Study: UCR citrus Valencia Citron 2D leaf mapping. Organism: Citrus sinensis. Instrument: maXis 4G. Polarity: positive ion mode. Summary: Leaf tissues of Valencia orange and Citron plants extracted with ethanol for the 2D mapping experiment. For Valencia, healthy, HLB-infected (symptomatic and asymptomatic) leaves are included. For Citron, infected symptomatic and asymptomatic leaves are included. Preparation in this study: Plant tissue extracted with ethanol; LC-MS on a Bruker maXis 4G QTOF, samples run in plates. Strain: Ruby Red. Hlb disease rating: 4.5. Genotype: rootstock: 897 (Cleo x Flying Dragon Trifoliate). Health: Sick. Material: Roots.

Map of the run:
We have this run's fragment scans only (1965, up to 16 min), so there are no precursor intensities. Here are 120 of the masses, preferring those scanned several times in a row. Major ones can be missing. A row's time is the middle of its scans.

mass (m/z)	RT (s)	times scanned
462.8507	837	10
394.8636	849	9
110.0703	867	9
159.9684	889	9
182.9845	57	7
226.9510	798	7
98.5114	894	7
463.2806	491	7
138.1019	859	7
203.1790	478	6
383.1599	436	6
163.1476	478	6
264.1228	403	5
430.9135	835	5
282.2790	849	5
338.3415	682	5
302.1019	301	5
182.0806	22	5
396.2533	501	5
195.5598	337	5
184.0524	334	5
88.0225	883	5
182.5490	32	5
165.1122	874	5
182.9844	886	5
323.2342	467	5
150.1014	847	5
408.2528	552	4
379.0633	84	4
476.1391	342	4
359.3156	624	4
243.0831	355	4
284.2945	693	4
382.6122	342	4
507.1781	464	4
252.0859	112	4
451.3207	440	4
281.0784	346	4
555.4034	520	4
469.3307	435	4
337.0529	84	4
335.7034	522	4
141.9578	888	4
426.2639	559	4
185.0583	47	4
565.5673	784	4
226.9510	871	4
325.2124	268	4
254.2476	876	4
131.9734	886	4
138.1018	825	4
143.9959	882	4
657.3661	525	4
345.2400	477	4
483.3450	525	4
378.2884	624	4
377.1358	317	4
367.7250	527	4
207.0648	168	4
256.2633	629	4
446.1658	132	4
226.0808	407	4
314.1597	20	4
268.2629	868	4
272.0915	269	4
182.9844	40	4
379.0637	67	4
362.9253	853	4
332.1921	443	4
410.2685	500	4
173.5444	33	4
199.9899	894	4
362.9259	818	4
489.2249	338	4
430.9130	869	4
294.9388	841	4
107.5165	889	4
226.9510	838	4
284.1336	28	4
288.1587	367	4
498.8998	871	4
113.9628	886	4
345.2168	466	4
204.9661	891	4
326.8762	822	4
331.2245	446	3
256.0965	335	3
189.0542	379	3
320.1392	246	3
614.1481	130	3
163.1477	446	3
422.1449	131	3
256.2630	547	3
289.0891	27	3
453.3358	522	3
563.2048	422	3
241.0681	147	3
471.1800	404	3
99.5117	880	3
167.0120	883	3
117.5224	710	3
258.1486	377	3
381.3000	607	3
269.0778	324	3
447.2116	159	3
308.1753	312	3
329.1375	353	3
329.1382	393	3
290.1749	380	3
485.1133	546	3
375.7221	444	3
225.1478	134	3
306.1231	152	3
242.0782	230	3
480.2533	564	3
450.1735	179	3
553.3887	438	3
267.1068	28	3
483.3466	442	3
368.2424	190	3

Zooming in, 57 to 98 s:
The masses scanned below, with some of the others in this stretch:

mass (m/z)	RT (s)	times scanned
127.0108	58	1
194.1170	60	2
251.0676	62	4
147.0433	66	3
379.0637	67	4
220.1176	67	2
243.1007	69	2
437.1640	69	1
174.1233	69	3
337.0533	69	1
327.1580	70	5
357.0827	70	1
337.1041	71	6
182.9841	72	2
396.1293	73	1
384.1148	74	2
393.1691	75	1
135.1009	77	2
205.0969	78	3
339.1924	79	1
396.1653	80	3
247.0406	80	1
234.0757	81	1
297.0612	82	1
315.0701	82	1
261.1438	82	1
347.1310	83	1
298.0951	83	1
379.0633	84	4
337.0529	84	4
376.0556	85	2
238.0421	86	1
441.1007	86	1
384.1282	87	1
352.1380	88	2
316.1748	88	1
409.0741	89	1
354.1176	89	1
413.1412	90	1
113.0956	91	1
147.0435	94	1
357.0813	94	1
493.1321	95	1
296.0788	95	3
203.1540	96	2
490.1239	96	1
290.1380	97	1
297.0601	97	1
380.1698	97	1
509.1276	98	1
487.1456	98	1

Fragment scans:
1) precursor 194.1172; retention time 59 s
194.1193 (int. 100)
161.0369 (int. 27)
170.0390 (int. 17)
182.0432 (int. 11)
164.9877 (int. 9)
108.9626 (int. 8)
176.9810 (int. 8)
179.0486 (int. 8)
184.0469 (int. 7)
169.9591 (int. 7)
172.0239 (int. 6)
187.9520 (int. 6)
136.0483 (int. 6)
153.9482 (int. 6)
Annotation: Ion formula probably C11H16NO2+. A better scan would help confirm this.

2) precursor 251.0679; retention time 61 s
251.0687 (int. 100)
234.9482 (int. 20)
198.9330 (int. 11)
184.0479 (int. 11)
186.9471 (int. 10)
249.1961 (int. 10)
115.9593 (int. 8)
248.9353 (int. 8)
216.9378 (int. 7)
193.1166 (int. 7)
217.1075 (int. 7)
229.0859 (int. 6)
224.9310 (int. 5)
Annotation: Composition C14H12NaO3+; not identified further. This ion alone may not settle the call.

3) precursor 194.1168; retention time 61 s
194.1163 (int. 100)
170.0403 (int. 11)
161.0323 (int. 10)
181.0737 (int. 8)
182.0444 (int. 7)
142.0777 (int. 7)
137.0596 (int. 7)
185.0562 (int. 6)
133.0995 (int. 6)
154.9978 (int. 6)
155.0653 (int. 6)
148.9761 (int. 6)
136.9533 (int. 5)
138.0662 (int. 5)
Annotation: Ion formula probably C11H16NO2+. A better scan would help confirm this.

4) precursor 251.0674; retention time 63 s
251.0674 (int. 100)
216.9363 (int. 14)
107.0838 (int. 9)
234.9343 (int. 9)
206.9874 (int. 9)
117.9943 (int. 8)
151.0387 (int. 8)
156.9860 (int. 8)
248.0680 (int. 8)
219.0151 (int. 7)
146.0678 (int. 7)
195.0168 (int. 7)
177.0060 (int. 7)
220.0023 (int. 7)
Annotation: Composition C14H12NaO3+; not identified further. This ion alone may not settle the call.

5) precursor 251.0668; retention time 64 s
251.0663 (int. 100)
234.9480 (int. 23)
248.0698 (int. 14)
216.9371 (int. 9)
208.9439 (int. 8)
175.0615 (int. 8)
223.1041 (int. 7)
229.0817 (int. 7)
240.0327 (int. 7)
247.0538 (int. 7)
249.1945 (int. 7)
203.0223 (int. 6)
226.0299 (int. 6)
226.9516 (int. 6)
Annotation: Ion formula probably C14H12NaO3+. This ion alone may not settle the call.

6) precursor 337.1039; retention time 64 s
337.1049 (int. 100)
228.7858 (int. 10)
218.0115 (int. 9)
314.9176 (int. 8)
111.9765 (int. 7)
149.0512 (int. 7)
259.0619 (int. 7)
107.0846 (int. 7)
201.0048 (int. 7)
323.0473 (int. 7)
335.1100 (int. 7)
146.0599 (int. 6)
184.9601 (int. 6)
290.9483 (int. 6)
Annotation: Ion formula probably C18H18NaO5+. This ion alone may not settle the call.

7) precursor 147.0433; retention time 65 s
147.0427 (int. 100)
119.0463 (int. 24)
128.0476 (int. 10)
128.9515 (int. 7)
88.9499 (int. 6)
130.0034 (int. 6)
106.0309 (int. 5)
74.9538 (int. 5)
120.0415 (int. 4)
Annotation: Composition C9H7O2+; not identified further. A better scan would help confirm this.

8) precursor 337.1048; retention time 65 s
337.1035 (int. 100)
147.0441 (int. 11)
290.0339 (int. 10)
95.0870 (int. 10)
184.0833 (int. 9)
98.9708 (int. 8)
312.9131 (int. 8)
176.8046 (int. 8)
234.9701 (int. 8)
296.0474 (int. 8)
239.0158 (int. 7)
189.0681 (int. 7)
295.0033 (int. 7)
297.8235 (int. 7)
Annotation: Ion formula probably C18H18NaO5+. This ion alone may not settle the call.

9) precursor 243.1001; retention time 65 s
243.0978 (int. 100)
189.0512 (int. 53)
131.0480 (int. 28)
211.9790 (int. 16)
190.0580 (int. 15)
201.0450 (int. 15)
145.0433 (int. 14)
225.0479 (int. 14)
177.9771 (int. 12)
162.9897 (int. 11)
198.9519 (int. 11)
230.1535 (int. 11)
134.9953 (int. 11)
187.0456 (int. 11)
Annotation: No formula scored well. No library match.

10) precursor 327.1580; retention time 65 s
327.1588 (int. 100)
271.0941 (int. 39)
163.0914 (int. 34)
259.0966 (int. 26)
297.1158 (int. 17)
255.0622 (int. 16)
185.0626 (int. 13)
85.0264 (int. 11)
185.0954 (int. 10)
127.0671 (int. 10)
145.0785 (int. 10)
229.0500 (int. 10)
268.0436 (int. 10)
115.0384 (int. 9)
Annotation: Ion formula probably C20H23O4+.

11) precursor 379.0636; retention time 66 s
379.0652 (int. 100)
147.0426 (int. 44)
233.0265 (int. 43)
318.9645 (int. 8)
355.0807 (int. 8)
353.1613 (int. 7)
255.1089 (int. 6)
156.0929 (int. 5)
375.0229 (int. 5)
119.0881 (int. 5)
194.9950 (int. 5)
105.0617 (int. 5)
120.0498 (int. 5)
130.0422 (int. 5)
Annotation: Ion formula probably C15H16NaO10+.
Candidates for C15H16O10 [M+Na]+, with the chance of each: Coumaroyl + C6H9O8, O=C(C=Cc1ccc(O)cc1)OC(C(=O)O)C(O)C(O)C(O)C(=O)O: 0.31 | other: 0.69
Assigned peaks: 379.0652 C15H16NaO10+ (precursor) | 233.0265 C6H10NaO8+

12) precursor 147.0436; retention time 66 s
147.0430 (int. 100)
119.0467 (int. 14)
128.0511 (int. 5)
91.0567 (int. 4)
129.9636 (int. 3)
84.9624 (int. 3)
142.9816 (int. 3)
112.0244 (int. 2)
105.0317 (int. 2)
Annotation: Composition C9H7O2+; not identified further. A better scan would help confirm this.

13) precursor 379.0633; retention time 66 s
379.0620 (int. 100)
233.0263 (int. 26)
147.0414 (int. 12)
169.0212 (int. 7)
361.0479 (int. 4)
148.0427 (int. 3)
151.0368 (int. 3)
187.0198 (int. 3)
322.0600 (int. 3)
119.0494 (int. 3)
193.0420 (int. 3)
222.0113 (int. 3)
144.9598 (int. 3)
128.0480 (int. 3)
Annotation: Ion formula probably C15H16NaO10+. A better scan would help confirm this.
Candidates for C15H16O10 [M+Na]+, with the chance of each: Coumaroyl + C6H9O8, O=C(C=Cc1ccc(O)cc1)OC(C(=O)O)C(O)C(O)C(O)C(=O)O: 0.15 | other: 0.85
Assigned peaks: 379.0620 C15H16NaO10+ (precursor) | 233.0263 C6H10NaO8+ | 187.0198 C5H8NaO6+ | 151.0368 C6H8NaO3+ | 147.0414 C7H8NaO2+ | 119.0494 C8H7O+

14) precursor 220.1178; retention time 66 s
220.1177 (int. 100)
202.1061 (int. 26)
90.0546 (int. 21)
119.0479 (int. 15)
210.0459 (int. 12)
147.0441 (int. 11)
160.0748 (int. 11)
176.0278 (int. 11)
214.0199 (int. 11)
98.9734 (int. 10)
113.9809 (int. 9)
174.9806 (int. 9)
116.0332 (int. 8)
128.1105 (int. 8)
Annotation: Ion C9H18NO5+, likely [M+H]+ of C9H17NO5; structure open.

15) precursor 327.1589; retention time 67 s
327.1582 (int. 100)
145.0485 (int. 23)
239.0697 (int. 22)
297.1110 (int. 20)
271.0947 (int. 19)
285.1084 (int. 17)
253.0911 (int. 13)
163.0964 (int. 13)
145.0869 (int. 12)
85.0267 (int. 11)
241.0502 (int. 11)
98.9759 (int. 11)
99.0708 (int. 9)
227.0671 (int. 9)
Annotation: Composition C20H23O4+; not identified further.

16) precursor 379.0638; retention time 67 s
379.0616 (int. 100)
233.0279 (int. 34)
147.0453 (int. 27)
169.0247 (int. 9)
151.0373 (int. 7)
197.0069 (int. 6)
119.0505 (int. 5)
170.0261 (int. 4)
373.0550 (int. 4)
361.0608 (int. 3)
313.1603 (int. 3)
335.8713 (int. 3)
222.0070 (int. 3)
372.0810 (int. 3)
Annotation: [M+Na]+ of C15H16O10; a weak lead is Coumaroyl + C6H9O8, O=C(C=Cc1ccc(O)cc1)OC(C(=O)O)C(O)C(O)C(O)C(=O)O or something close to it. A better scan would help confirm this.
Candidates for C15H16O10 [M+Na]+, with the chance of each: Coumaroyl + C6H9O8, O=C(C=Cc1ccc(O)cc1)OC(C(=O)O)C(O)C(O)C(O)C(=O)O: 0.22 | other: 0.78
Assigned peaks: 379.0616 C15H16NaO10+ (precursor) | 169.0247 C9H6NaO2+ | 151.0373 C6H8NaO3+ | 147.0453 C9H7O2+ | 119.0505 C8H7O+

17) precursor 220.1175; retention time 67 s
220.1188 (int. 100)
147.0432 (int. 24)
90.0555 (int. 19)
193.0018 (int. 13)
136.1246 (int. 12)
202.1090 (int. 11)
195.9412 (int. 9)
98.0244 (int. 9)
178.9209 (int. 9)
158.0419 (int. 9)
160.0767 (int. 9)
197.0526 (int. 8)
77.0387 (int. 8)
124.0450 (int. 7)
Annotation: Ion formula probably C9H18NO5+.

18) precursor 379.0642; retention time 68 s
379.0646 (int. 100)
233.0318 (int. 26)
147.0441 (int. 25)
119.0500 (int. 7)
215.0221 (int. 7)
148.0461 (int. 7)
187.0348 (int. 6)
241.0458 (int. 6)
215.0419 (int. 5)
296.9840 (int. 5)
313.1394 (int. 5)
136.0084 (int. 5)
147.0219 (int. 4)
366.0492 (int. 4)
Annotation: Ion formula probably C15H16NaO10+. A better scan would help confirm this.

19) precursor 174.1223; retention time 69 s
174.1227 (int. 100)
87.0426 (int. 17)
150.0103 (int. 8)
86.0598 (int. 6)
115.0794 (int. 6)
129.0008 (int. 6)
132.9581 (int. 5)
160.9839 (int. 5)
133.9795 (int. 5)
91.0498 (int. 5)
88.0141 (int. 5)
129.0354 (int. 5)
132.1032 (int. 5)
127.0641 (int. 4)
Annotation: Small ions: 87.0426 C4H7O2+, 86.0598 C4H8NO+. No formula scored well. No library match.

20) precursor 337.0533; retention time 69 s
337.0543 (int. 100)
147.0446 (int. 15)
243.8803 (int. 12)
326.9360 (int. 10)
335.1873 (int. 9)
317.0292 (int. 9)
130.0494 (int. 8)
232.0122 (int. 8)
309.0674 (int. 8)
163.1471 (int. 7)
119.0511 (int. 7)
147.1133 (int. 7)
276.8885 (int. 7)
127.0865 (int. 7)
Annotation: Composition C13H14NaO9+; not identified further. This ion alone may not settle the call.

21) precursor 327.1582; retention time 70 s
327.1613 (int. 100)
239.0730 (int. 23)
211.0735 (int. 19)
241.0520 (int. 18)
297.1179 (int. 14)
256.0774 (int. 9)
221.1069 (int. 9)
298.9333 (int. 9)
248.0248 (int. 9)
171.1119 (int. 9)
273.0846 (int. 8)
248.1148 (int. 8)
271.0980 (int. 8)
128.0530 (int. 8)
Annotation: Ion formula probably C20H23O4+.

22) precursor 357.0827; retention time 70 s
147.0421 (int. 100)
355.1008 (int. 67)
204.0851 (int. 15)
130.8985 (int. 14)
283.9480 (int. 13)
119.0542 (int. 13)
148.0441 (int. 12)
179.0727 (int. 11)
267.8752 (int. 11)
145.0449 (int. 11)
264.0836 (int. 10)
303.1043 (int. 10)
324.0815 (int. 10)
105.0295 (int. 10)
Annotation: Comes out with scan 16, and together they fit one molecule, C15H16O10, as [M+Na]+ there and [M+H]+ here. That would make the ion C15H17O10+.

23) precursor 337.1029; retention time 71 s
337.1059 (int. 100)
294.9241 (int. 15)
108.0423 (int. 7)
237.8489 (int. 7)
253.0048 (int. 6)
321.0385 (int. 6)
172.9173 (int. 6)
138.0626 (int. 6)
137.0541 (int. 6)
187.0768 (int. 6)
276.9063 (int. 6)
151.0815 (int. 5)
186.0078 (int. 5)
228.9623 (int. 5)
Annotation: Composition C18H18NaO5+; not identified further. This ion alone may not settle the call.

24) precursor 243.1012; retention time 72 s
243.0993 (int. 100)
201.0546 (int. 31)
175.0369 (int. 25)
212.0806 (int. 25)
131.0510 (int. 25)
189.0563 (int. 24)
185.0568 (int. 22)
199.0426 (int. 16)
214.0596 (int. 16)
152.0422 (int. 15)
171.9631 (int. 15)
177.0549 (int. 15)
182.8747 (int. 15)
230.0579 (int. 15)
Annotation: Ion formula probably C15H15O3+. Some main peaks are unassigned, so the spectrum may be mixed.

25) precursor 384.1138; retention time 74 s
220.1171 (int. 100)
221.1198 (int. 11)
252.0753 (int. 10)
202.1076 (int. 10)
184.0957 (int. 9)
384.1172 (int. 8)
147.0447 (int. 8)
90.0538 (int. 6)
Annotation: Composition C14H18N5O8+; not identified further.

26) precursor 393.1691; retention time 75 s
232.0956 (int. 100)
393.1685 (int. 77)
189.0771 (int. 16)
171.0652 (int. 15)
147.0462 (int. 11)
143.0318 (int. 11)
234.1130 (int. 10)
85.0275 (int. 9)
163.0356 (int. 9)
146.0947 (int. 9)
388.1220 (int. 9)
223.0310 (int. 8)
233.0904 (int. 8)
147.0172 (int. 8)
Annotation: Ranked ion formulas (unconfirmed): C16H29N2O7S+, score 0.09. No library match.

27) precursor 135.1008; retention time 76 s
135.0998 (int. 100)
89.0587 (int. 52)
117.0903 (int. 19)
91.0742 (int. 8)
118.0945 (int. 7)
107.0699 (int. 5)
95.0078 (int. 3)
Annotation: Mass differences fit H2O to 117.0903, C2H6O to 89.0587. Ranked ion formulas (unconfirmed): C6H15O3+, score 0.88. The first would be C6H14O3 as [M+H]+. Under C6H15O3+: peaks explained: 117.0903 C6H13O2+, 107.0699 C4H11O3+, 91.0742 C4H11O2+, 89.0587 C4H9O2+. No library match.

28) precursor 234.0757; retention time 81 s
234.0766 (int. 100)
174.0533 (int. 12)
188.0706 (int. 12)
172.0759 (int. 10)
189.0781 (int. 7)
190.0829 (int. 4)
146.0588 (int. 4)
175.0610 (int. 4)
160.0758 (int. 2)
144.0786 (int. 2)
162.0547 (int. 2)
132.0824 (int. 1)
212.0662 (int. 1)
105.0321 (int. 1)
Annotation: Ion C12H12NO4+, likely [M+H]+ of C12H11NO4; structure open.
Assigned peaks: 234.0766 C12H12NO4+ (precursor) | 188.0706 C11H10NO2+ | 174.0533 C10H8NO2+ | 172.0759 C11H10NO+ | 162.0547 C9H8NO2+ | 160.0758 C10H10NO+ | 146.0588 C9H8NO+ | 105.0321 C7H5O+

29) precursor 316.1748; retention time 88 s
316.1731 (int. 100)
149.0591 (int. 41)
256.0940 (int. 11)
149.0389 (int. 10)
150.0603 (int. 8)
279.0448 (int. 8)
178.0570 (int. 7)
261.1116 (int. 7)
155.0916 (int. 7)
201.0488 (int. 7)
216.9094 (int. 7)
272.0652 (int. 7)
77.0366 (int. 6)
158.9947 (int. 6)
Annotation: Ion formula probably C15H26NO6+. The call may need more than this one scan.

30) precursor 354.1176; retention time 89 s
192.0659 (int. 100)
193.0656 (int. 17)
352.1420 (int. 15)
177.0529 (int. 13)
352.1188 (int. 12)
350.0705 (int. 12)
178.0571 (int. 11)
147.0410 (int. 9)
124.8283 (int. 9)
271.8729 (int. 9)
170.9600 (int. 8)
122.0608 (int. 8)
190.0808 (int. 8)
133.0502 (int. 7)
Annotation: Ion C16H20NO8+, likely [M+H]+ of C16H19NO8; structure open. A better scan would help confirm this.
Assigned peaks: 193.0656 C14H9O+ | 192.0659 C10H10NO3+ | 177.0529 C10H9O3+ | 133.0502 C5H9O4+ | 122.0608 C7H8NO+

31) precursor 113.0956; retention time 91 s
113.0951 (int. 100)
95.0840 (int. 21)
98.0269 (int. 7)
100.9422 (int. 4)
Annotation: Ion C7H13O+, likely [M+H]+ of C7H12O; structure open.
Candidates for C7H12O [M+H]+, with the chance of each: 2-methylcyclohexanone, CC1CCCCC1=O: 0.38 | 5-Methyl-5-hexen-2-one, C=C(C)CCC(C)=O: 0.05 | 2-ethyl-4-methylideneoxolane, C=C1COC(CC)C1: 0.03 | other: 0.54
Assigned peaks: 113.0951 C7H13O+ (precursor) | 95.0840 C7H11+

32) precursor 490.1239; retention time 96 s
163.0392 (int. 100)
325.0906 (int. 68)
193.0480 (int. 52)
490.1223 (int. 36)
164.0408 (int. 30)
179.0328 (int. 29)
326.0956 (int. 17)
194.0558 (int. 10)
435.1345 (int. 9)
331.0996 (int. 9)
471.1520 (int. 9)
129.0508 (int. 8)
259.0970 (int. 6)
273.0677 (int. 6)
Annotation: No formula scored well. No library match.

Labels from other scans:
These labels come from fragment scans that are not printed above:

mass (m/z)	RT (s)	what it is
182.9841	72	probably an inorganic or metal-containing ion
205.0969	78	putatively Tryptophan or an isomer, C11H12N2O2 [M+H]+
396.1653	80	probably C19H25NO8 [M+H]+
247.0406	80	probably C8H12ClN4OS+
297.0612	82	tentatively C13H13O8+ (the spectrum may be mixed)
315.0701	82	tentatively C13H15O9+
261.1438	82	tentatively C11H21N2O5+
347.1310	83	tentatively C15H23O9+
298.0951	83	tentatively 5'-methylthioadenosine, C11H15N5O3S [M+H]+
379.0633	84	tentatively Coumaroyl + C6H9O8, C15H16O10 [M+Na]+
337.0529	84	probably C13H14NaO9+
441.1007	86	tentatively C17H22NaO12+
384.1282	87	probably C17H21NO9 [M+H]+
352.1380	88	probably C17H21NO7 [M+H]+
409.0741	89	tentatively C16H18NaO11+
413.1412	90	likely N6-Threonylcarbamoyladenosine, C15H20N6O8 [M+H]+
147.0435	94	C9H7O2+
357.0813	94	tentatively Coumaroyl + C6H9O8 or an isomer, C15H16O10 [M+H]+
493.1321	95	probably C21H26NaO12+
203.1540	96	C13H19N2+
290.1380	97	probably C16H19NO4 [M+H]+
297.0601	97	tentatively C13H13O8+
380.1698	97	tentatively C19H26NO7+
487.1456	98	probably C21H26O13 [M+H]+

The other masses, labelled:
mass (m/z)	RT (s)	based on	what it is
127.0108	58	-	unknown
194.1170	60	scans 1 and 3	tentatively C11H16NO2+
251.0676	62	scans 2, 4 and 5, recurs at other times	probably C14H12NaO3+ (perhaps background, or a peak's tail)
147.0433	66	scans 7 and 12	probably C9H7O2+
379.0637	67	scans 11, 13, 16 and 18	tentatively Coumaroyl + C6H9O8 or an isomer, C15H16O10 [M+Na]+
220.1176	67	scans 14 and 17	probably C9H17NO5 [M+H]+
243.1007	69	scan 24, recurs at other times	tentatively C15H15O3+ (the spectrum may be mixed) (perhaps background, or a peak's tail)
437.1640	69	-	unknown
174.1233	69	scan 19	unknown
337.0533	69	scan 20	probably C13H14NaO9+
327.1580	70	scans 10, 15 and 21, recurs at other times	tentatively C20H23O4+ (perhaps background, or a peak's tail)
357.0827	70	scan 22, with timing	probably [M+H]+ of the molecule that gives 379.0637 (tentatively Coumaroyl + C6H9O8 or an isomer)
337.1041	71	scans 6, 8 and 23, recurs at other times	tentatively C18H18NaO5+ (perhaps background, or a peak's tail)
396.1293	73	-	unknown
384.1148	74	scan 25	probably C14H18N5O8+
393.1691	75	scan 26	unknown
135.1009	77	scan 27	unknown
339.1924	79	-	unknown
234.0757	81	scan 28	probably C12H11NO4 [M+H]+
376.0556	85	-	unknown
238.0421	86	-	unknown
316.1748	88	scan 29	tentatively C15H26NO6+
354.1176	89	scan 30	probably C16H19NO8 [M+H]+
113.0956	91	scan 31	probably C7H12O [M+H]+
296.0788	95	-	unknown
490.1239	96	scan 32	unknown
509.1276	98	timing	probably [M+Na]+ of the molecule that gives 487.1456 (C21H26O13)

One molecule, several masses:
- At 67 s, 2 masses probably come from one molecule, tentatively Coumaroyl + C6H9O8 or an isomer (C15H16O10): 379.0637 [M+Na]+ and 357.0827 [M+H]+.
- At 98 s, 2 masses probably come from one molecule, C21H26O13: 487.1456 [M+H]+ and 509.1276 [M+Na]+.